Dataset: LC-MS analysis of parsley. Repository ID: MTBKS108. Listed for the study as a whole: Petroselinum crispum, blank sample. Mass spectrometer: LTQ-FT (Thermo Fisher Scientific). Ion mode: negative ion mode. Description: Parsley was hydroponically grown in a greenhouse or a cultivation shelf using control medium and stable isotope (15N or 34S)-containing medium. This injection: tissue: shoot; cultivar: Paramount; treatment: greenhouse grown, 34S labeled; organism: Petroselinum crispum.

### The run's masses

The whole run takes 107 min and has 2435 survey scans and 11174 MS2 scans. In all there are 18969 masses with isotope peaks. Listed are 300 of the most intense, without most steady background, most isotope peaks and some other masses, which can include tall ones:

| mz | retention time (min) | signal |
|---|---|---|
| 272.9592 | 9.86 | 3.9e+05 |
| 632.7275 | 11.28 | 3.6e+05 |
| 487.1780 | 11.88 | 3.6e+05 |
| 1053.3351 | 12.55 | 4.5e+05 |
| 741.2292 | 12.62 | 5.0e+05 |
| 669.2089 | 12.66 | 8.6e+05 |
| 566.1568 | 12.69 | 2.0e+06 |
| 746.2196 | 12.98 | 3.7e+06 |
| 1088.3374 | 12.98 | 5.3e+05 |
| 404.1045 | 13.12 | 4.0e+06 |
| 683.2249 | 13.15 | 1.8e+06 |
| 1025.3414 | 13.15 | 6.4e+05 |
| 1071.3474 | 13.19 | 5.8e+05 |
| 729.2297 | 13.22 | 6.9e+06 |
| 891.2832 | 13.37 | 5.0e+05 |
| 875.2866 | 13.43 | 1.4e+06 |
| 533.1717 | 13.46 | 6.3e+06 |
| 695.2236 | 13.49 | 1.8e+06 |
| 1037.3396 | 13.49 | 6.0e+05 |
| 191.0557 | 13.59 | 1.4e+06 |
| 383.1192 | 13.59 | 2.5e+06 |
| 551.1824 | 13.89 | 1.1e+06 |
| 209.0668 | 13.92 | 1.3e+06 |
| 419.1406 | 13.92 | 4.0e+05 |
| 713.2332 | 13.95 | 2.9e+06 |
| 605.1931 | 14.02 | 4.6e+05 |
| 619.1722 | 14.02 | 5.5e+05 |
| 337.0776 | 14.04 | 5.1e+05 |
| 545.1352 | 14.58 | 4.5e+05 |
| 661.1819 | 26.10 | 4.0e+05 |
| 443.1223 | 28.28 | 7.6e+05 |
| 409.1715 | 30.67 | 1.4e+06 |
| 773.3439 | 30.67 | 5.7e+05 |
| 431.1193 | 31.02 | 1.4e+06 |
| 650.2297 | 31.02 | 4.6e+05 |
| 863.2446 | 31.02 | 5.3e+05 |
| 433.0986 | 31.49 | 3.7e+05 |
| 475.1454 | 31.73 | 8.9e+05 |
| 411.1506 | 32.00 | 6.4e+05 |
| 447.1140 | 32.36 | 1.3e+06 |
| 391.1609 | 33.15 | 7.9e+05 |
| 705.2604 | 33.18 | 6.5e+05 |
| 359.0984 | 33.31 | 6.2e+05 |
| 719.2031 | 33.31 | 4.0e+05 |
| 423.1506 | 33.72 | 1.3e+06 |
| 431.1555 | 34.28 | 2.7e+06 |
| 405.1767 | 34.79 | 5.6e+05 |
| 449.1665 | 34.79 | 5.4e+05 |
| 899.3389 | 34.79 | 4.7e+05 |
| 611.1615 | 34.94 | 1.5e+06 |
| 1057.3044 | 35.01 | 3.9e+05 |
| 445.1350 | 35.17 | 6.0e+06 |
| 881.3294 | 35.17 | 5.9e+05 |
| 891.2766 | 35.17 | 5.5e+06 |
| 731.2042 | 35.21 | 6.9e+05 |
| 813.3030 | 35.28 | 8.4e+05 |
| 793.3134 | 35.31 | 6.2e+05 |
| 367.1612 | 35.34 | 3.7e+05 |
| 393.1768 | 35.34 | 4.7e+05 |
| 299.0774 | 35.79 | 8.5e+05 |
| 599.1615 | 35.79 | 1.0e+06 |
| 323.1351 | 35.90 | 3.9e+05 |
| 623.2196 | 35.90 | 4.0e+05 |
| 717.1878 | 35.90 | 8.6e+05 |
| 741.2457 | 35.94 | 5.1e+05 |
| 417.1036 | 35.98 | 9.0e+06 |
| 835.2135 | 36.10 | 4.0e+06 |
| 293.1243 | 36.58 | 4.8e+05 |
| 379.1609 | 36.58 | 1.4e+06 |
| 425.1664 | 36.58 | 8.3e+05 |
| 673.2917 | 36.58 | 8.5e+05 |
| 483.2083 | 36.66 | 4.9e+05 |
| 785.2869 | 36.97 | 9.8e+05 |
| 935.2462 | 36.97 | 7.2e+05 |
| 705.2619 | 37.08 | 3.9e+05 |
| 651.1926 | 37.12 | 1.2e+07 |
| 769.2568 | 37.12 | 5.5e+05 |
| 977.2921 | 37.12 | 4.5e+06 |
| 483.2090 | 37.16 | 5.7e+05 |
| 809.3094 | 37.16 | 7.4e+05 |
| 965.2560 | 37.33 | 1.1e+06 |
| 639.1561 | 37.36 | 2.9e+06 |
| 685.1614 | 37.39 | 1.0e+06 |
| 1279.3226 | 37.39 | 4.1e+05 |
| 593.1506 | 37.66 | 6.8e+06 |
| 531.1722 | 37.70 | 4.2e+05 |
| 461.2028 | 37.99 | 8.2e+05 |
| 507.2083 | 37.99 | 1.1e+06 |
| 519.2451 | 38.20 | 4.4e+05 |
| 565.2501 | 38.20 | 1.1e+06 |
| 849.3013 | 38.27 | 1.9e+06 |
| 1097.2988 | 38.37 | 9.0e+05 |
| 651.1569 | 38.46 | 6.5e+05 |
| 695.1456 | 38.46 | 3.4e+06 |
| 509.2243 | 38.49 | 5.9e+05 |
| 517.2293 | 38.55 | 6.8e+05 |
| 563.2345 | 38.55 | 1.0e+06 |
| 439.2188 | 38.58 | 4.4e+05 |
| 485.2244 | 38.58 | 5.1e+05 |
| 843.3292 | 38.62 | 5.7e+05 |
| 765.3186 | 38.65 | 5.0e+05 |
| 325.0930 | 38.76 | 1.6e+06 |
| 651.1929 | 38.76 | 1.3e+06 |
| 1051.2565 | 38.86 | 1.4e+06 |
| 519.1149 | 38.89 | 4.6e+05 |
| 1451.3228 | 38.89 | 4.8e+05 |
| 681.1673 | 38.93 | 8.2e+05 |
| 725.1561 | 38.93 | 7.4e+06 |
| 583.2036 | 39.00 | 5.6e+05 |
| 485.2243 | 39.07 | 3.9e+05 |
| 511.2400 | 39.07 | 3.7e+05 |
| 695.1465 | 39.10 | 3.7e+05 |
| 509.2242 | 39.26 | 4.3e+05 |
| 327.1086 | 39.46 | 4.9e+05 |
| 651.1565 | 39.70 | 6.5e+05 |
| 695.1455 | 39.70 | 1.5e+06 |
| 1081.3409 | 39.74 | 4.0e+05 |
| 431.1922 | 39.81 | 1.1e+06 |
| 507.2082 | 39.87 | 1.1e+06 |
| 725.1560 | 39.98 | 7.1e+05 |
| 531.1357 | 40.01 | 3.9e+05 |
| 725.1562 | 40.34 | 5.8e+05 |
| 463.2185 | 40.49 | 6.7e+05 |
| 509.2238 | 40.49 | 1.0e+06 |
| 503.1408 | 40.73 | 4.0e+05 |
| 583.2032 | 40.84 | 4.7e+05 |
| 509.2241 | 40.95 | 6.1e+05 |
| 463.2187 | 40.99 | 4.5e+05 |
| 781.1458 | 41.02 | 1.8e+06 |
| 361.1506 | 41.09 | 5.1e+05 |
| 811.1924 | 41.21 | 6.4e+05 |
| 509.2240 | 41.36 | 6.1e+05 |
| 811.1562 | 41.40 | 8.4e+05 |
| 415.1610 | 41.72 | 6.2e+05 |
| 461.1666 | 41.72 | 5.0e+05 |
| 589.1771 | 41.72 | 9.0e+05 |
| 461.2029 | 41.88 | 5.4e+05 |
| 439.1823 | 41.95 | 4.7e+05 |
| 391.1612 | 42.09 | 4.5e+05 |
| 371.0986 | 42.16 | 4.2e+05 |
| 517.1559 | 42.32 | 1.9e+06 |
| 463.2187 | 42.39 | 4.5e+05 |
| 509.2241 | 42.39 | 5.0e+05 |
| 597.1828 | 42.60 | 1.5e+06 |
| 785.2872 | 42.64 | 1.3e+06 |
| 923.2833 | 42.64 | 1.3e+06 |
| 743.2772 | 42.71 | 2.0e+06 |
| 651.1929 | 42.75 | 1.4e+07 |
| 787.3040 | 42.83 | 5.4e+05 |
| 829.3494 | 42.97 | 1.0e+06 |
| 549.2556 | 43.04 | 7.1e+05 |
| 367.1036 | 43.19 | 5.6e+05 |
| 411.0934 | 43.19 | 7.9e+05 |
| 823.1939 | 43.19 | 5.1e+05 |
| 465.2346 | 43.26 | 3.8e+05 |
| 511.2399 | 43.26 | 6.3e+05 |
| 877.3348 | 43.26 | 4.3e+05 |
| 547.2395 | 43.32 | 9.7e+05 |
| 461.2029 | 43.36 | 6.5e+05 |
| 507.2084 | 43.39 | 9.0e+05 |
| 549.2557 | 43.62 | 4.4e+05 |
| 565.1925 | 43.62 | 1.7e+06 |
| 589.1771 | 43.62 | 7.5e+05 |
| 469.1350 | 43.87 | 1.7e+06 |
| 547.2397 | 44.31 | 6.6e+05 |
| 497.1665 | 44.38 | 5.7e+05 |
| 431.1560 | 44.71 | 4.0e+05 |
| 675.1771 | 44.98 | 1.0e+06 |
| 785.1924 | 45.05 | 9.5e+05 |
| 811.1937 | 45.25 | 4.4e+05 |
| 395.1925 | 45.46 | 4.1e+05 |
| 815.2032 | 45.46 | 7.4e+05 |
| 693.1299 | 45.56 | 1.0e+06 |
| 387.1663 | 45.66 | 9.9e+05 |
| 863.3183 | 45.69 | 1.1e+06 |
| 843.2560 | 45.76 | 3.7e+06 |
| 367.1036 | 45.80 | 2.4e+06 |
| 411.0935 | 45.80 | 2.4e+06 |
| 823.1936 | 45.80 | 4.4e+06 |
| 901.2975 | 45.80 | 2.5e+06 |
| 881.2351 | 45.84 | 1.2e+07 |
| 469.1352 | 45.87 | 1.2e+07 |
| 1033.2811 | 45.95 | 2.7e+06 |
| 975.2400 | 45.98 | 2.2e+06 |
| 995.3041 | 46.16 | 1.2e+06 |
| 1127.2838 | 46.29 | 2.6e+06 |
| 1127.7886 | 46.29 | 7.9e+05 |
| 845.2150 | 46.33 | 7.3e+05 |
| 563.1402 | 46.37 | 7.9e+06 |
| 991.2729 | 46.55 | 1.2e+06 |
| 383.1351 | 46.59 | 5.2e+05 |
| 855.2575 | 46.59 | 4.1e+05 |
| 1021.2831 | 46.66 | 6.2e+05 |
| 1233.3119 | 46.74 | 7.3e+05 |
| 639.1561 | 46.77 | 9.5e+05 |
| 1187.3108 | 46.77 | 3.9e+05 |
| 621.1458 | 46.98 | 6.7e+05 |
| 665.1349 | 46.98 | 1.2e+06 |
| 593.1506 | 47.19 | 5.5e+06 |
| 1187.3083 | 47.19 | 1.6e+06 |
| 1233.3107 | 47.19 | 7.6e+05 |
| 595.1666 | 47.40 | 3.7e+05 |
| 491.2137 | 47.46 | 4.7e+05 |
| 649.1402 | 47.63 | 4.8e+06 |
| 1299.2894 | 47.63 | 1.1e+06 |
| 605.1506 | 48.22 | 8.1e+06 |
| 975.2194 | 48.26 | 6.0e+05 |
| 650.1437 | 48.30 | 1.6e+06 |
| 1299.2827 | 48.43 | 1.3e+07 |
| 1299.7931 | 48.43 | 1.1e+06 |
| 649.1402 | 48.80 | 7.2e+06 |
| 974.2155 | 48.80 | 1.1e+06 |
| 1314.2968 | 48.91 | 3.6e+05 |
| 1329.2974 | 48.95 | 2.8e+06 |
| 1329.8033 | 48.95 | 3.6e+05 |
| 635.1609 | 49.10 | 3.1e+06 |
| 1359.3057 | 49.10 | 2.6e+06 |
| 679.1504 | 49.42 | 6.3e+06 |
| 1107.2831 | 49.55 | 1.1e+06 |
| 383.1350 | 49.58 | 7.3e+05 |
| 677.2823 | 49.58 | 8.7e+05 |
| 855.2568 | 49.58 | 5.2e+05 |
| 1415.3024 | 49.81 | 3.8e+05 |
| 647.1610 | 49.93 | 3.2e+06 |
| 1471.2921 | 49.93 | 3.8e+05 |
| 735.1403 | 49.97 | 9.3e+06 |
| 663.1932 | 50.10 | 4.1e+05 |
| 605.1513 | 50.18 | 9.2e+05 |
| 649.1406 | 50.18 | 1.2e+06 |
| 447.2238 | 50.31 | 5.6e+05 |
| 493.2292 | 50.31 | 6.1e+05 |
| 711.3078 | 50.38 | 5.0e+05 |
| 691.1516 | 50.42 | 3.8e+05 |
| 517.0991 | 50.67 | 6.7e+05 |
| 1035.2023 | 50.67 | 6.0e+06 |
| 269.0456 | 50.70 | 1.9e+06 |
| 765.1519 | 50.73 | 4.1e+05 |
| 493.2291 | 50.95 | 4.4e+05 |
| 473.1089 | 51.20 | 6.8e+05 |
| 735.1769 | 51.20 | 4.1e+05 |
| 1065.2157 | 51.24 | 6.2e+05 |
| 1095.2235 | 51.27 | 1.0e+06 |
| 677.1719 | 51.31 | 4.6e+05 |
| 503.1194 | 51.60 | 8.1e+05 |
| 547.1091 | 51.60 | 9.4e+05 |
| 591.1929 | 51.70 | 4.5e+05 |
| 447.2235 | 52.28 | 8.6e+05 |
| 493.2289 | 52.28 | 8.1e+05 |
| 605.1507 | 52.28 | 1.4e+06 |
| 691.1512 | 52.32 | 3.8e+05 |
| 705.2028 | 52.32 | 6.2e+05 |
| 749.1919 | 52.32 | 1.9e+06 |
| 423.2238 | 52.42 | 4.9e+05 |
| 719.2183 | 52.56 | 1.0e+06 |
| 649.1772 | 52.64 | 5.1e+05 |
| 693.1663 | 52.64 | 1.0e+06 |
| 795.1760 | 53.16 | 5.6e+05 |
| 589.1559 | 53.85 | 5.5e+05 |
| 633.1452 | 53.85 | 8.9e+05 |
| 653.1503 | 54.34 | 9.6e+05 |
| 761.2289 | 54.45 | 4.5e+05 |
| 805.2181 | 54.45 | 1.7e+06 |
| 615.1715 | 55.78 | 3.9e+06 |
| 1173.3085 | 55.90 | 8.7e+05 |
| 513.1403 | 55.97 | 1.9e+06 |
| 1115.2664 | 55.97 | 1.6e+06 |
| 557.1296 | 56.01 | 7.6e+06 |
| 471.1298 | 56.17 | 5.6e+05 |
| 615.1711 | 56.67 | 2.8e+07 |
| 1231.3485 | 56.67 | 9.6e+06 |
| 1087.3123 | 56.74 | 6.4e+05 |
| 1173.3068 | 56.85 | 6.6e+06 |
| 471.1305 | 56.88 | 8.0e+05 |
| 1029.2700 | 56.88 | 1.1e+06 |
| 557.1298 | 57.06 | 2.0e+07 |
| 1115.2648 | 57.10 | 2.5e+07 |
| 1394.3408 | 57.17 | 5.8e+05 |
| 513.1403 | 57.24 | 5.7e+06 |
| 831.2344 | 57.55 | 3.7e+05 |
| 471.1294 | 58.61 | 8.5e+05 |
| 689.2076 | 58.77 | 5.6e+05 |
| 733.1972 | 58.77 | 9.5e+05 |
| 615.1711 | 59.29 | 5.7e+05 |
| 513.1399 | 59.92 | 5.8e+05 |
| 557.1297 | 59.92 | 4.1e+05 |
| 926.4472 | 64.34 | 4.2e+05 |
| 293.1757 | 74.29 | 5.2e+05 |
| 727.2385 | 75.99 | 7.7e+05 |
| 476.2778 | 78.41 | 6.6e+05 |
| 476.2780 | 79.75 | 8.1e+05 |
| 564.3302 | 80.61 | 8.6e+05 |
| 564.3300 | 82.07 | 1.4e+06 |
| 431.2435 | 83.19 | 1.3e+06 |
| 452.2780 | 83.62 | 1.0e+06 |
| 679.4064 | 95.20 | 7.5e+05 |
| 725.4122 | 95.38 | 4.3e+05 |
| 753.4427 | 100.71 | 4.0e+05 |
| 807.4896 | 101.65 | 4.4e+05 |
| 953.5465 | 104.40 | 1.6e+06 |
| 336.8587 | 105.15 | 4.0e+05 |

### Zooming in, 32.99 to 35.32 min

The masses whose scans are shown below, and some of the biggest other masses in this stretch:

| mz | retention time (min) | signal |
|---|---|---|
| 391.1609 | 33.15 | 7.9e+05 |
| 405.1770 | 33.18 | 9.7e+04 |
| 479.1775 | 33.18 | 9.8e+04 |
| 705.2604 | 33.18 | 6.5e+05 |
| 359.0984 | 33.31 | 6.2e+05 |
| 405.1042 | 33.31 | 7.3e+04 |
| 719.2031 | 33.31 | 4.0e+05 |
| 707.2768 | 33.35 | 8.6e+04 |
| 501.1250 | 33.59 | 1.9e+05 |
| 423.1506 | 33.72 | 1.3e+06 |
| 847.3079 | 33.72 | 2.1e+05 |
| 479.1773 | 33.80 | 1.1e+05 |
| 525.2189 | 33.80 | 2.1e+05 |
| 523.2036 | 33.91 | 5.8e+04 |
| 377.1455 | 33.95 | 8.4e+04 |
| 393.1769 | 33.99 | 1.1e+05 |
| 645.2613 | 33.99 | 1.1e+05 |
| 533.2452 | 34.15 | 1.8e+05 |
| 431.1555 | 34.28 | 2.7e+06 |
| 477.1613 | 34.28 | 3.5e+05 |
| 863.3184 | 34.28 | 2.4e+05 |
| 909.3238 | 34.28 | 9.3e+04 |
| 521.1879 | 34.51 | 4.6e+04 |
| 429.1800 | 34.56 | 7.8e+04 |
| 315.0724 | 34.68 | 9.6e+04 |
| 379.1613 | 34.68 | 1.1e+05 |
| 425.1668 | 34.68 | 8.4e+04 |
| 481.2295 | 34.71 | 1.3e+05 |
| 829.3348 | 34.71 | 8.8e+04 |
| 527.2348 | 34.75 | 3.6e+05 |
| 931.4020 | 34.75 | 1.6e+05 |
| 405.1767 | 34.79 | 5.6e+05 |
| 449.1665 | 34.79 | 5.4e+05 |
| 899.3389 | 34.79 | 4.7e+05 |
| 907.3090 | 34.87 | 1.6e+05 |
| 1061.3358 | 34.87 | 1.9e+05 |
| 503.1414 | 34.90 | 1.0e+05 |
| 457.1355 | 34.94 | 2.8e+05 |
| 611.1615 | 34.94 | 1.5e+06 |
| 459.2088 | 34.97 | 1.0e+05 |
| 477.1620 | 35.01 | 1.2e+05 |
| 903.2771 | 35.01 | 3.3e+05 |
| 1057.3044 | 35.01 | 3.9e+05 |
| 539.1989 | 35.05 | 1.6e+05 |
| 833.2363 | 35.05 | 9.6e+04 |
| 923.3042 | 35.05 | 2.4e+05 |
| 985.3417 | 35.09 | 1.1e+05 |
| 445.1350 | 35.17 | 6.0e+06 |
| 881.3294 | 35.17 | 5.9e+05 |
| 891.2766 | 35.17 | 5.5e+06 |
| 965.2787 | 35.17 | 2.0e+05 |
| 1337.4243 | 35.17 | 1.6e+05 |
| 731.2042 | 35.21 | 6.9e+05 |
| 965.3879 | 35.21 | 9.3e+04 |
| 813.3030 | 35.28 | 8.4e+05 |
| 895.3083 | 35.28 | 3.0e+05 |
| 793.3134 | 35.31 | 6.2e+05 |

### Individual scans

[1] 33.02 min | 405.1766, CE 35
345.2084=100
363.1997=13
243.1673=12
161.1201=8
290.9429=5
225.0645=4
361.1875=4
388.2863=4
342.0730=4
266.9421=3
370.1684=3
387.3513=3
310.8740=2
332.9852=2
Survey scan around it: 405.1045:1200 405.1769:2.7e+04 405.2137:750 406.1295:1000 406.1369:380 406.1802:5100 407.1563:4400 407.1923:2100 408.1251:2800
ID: Tentative formulas, best first: C20H26FN4O2S- 0.80. The first would be C20H27FN4O2S as [M-H]-. Assuming C20H26FN4O2S-: assigned ions: 345.2084 C19H26FN4O-, 161.1201 C6H14FN4-.

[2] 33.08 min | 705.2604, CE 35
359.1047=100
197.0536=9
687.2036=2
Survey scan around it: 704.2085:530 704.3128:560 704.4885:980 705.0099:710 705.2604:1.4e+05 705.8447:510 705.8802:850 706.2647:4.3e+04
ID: Best ion formula, uncertain: C31H45O18-. A better scan would help confirm this.

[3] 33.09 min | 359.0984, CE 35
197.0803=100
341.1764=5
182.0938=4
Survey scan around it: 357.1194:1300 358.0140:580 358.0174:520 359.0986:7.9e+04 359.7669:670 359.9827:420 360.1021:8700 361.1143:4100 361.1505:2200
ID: Best ion formula, uncertain: C15H19O10-. A better scan would help confirm this.

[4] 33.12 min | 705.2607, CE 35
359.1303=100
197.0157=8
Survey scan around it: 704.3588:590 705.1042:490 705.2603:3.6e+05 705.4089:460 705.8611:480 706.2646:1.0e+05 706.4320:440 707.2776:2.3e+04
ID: Best ion formula, uncertain: C31H45O18-. (p = 0.85). Class: Prenol lipids.
Annotated peaks:
359.1303 C23H19O4-

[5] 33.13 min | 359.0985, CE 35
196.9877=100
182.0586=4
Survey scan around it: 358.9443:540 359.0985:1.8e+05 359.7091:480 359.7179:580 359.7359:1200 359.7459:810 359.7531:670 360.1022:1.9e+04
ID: Composition C15H19O10-; not identified further. A better scan would help confirm this. Some main peaks are unassigned, so the spectrum may be mixed.

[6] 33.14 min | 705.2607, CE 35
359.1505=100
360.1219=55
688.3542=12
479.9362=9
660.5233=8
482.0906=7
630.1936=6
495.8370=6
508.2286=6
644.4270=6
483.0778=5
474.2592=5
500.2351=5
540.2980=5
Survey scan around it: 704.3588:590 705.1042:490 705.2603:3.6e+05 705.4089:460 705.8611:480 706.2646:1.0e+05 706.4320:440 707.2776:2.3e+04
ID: Best ion formula, uncertain: C31H45O18-. (p = 0.57).
Annotated peaks:
360.1219 C19H20O7-•
359.1505 C20H23O6-

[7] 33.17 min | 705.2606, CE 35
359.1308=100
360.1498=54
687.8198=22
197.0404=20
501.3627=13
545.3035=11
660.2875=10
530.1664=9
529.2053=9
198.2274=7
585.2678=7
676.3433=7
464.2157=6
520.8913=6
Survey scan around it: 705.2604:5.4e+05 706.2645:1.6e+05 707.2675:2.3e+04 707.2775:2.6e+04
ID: Best ion formula, uncertain: C31H45O18-.

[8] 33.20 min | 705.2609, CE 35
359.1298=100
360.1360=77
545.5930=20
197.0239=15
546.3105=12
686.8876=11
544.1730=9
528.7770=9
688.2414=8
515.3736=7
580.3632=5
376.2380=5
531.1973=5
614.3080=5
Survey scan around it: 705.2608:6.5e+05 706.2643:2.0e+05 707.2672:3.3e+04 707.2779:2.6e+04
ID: Best ion formula, uncertain: C31H45O18-. (p = 0.57).
Annotated peaks:
360.1360 C23H20O4-•
359.1298 C23H19O4-

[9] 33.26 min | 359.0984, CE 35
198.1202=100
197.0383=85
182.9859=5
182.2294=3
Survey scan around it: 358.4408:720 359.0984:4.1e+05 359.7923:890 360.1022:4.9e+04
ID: Composition C15H19O10-; not identified further. A better scan would help confirm this. Some main peaks are unassigned, so the spectrum may be mixed.

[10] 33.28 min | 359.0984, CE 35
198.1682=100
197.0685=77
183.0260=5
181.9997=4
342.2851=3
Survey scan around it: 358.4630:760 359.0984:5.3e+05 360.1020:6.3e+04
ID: Composition C15H19O10-; not identified further. A better scan would help confirm this. Some main peaks are unassigned, so the spectrum may be mixed.

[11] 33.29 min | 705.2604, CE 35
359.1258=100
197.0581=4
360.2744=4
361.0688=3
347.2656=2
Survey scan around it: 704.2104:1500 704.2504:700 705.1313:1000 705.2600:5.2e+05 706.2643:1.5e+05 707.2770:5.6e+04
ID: Best ion formula, uncertain: C31H45O18-. A better scan would help confirm this.

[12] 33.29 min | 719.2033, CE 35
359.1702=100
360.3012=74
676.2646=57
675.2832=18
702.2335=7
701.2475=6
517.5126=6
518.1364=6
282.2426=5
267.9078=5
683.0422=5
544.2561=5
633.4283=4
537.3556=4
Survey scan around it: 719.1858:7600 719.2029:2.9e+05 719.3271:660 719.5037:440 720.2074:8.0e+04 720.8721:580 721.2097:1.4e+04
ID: This mass peaks at the same time as that of scan 3, and together they fit one molecule, C15H20O10, as [M-H]- there and [2M-H]- here. So this ion is probably C30H39O20-.

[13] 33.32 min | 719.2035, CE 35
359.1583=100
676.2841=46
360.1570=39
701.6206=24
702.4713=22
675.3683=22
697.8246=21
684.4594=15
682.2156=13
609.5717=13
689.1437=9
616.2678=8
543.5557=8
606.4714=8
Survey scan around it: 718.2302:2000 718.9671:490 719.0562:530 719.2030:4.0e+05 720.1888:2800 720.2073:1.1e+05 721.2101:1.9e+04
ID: This mass peaks at the same time as that of scan 3, and together they fit one molecule, C15H20O10, as [M-H]- there and [2M-H]- here. So this ion is probably C30H39O20-.

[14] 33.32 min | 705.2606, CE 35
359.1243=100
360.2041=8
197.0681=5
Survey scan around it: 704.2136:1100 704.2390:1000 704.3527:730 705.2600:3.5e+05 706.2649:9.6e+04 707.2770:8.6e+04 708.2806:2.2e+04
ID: Best ion formula, uncertain: C31H45O18-. A better scan would help confirm this. Some main peaks are unassigned, so the spectrum may be mixed.

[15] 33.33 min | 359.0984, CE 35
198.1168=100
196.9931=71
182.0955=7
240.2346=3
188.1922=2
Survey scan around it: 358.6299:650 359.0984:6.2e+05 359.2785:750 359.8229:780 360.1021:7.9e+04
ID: Composition C15H19O10-; not identified further. A better scan would help confirm this. Some main peaks are unassigned, so the spectrum may be mixed.

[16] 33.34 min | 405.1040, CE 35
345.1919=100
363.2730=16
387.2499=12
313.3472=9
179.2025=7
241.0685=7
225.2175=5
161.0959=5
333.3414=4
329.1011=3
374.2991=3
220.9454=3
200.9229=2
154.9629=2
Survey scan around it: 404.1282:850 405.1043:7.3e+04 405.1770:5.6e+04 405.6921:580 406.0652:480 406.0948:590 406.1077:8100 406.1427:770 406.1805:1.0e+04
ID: This mass peaks at the same time as that of scan 3, and the two masses fit one molecule, C15H20O10, as [M-H]- there and [M+HCOO]- here. So this ion is probably C16H21O12-.

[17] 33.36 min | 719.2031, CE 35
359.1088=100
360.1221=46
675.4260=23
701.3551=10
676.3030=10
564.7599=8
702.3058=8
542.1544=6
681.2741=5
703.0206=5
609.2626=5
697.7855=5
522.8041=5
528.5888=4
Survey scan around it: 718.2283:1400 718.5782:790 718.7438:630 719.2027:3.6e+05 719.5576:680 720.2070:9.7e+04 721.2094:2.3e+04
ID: This mass peaks at the same time as that of scan 3, and the two masses fit one molecule, C15H20O10, as [M-H]- there and [2M-H]- here. The ion is then C30H39O20-.
Annotated peaks:
360.1221 C19H20O7-•
359.1088 C26H15O2-

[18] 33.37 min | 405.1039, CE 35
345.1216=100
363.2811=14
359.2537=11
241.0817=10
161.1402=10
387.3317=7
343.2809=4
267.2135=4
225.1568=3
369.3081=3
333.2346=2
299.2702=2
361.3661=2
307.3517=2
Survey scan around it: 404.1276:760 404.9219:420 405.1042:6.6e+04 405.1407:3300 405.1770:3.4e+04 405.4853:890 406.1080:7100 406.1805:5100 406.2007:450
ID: This mass peaks at the same time as that of scan 3, and together they fit one molecule, C15H20O10, as [M-H]- there and [M+HCOO]- here. The ion is then C16H21O12-.

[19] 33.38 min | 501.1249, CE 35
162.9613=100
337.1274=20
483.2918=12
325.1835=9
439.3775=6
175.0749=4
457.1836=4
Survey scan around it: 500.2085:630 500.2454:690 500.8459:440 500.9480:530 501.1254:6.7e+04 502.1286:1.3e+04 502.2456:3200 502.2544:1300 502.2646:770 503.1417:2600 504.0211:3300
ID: Composition C21H25O14-; not identified further. A better scan would help confirm this. Some main peaks are unassigned, so the spectrum may be mixed.

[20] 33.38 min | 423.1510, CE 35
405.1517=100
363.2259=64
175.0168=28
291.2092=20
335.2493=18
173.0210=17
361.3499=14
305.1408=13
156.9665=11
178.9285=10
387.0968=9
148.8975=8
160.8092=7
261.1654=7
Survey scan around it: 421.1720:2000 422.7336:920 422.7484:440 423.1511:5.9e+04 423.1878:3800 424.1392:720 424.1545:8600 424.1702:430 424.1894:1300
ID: Composition C17H27O12-; not identified further. A better scan would help confirm this. Some main peaks are unassigned, so the spectrum may be mixed.

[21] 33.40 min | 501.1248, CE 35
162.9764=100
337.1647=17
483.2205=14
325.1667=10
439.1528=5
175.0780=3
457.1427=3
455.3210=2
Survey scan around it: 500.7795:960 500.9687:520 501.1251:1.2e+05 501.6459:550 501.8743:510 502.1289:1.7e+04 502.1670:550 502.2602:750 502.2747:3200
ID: Composition C21H25O14-; not identified further. A better scan would help confirm this. Some main peaks are unassigned, so the spectrum may be mixed.

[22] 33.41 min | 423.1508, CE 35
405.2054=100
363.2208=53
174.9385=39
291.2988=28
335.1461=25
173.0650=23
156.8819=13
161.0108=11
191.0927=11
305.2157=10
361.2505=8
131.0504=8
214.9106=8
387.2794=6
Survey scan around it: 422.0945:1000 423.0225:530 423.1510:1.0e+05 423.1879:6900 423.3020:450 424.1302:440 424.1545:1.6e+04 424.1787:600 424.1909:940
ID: Composition C17H27O12-; not identified further. A better scan would help confirm this. Some main peaks are unassigned, so the spectrum may be mixed.

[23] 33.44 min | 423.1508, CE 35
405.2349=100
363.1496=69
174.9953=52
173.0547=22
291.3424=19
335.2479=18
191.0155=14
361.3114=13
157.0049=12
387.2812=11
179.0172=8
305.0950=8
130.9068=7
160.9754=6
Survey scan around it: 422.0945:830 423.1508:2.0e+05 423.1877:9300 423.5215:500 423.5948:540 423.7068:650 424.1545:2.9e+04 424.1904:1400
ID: Composition C17H27O12-; not identified further. A better scan would help confirm this. Some main peaks are unassigned, so the spectrum may be mixed.

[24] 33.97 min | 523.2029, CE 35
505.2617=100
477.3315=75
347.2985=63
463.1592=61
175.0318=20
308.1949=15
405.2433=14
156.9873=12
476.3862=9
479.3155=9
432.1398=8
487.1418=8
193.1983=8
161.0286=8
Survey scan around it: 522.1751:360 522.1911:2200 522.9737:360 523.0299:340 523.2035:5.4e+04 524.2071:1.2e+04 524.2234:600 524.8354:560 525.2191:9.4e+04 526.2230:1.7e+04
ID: Best ion formula, uncertain: C22H35O14-. A better scan would help confirm this. Some main peaks are unassigned, so the spectrum may be mixed.

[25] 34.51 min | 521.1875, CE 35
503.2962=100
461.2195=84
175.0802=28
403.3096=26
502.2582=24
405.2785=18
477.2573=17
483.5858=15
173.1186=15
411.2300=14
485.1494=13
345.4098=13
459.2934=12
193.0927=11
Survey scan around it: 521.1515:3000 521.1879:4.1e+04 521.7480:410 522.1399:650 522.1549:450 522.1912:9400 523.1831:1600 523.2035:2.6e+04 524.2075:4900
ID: Best ion formula, uncertain: C22H33O14-. Some main peaks are unassigned, so the spectrum may be mixed.

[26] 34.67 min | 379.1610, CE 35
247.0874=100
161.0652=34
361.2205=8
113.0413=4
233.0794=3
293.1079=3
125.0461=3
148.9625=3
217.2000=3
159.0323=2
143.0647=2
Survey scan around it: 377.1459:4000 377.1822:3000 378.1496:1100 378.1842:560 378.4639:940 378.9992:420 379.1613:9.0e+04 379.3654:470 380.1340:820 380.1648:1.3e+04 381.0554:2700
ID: Best ion formula, uncertain: C16H27O10-. Some main peaks are unassigned, so the spectrum may be mixed.

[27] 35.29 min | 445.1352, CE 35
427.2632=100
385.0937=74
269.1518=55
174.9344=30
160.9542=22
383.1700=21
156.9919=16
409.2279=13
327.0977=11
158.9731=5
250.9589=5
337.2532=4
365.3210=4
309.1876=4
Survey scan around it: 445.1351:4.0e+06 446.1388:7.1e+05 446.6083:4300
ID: Composition C19H25O12-; not identified further. A better scan would help confirm this. Some main peaks are unassigned, so the spectrum may be mixed.

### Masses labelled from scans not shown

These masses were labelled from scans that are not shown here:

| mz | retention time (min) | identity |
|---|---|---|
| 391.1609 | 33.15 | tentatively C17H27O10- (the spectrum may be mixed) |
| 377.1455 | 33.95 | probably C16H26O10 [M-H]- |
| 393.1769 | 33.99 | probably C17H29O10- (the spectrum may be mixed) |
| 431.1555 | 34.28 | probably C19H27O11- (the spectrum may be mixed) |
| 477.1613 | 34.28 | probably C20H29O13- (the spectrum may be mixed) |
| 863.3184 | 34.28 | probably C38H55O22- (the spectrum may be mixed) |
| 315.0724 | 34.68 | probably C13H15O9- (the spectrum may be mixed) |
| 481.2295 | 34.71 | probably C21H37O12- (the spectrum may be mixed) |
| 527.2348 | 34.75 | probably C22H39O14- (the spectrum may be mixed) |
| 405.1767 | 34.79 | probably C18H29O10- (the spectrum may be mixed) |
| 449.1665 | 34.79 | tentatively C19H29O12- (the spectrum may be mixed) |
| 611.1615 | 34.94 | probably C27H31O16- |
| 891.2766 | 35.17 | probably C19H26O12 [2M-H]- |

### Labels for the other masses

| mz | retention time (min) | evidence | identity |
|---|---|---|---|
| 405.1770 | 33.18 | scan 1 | unassigned |
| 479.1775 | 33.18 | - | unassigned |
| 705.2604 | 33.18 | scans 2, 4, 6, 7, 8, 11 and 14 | tentatively C31H45O18- |
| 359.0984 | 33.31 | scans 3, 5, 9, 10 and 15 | tentatively C15H19O10-, which with 405.1042 and 719.2031 fits [M-H]- of C15H20O10 |
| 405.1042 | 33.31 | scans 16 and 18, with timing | probably [M+HCOO]- of the molecule that gives 359.0984 (tentatively C15H20O10) |
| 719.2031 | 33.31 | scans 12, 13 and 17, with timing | probably [2M-H]- of the molecule that gives 359.0984 (tentatively C15H20O10) |
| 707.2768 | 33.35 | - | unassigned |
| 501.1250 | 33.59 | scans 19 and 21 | probably C21H25O14- (the spectrum may be mixed) |
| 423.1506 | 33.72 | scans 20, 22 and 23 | probably C17H27O12- (the spectrum may be mixed) |
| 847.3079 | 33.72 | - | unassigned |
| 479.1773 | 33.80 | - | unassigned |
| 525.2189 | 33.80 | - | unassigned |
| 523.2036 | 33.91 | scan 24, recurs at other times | tentatively C22H35O14- (the spectrum may be mixed) (perhaps background, or a peak's tail) |
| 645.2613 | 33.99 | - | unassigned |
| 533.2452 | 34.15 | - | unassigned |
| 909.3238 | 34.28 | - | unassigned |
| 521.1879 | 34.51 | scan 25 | tentatively C22H33O14- (the spectrum may be mixed) |
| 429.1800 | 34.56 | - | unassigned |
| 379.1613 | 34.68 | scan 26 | tentatively C16H27O10- (the spectrum may be mixed) |
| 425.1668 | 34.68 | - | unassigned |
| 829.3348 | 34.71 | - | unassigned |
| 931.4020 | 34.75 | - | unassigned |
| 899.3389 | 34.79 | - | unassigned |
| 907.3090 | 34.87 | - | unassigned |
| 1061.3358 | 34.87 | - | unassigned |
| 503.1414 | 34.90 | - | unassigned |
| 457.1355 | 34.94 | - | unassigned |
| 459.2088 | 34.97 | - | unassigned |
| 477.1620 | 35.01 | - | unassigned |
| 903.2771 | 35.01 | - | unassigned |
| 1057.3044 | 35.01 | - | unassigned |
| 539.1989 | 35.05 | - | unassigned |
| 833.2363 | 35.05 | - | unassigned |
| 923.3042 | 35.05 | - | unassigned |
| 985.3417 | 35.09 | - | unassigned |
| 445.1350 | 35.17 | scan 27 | probably C19H25O12- (the spectrum may be mixed) |
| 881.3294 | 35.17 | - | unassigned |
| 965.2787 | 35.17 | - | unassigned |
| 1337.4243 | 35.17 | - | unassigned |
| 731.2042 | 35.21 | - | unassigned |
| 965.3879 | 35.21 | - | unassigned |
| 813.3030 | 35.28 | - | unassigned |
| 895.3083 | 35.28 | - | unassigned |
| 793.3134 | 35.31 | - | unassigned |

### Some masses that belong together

- At 33.31 min, 3 masses probably come from one molecule, C15H20O10: 359.0984 [M-H]-, 405.1042 [M+HCOO]- and 719.2031 [2M-H]-.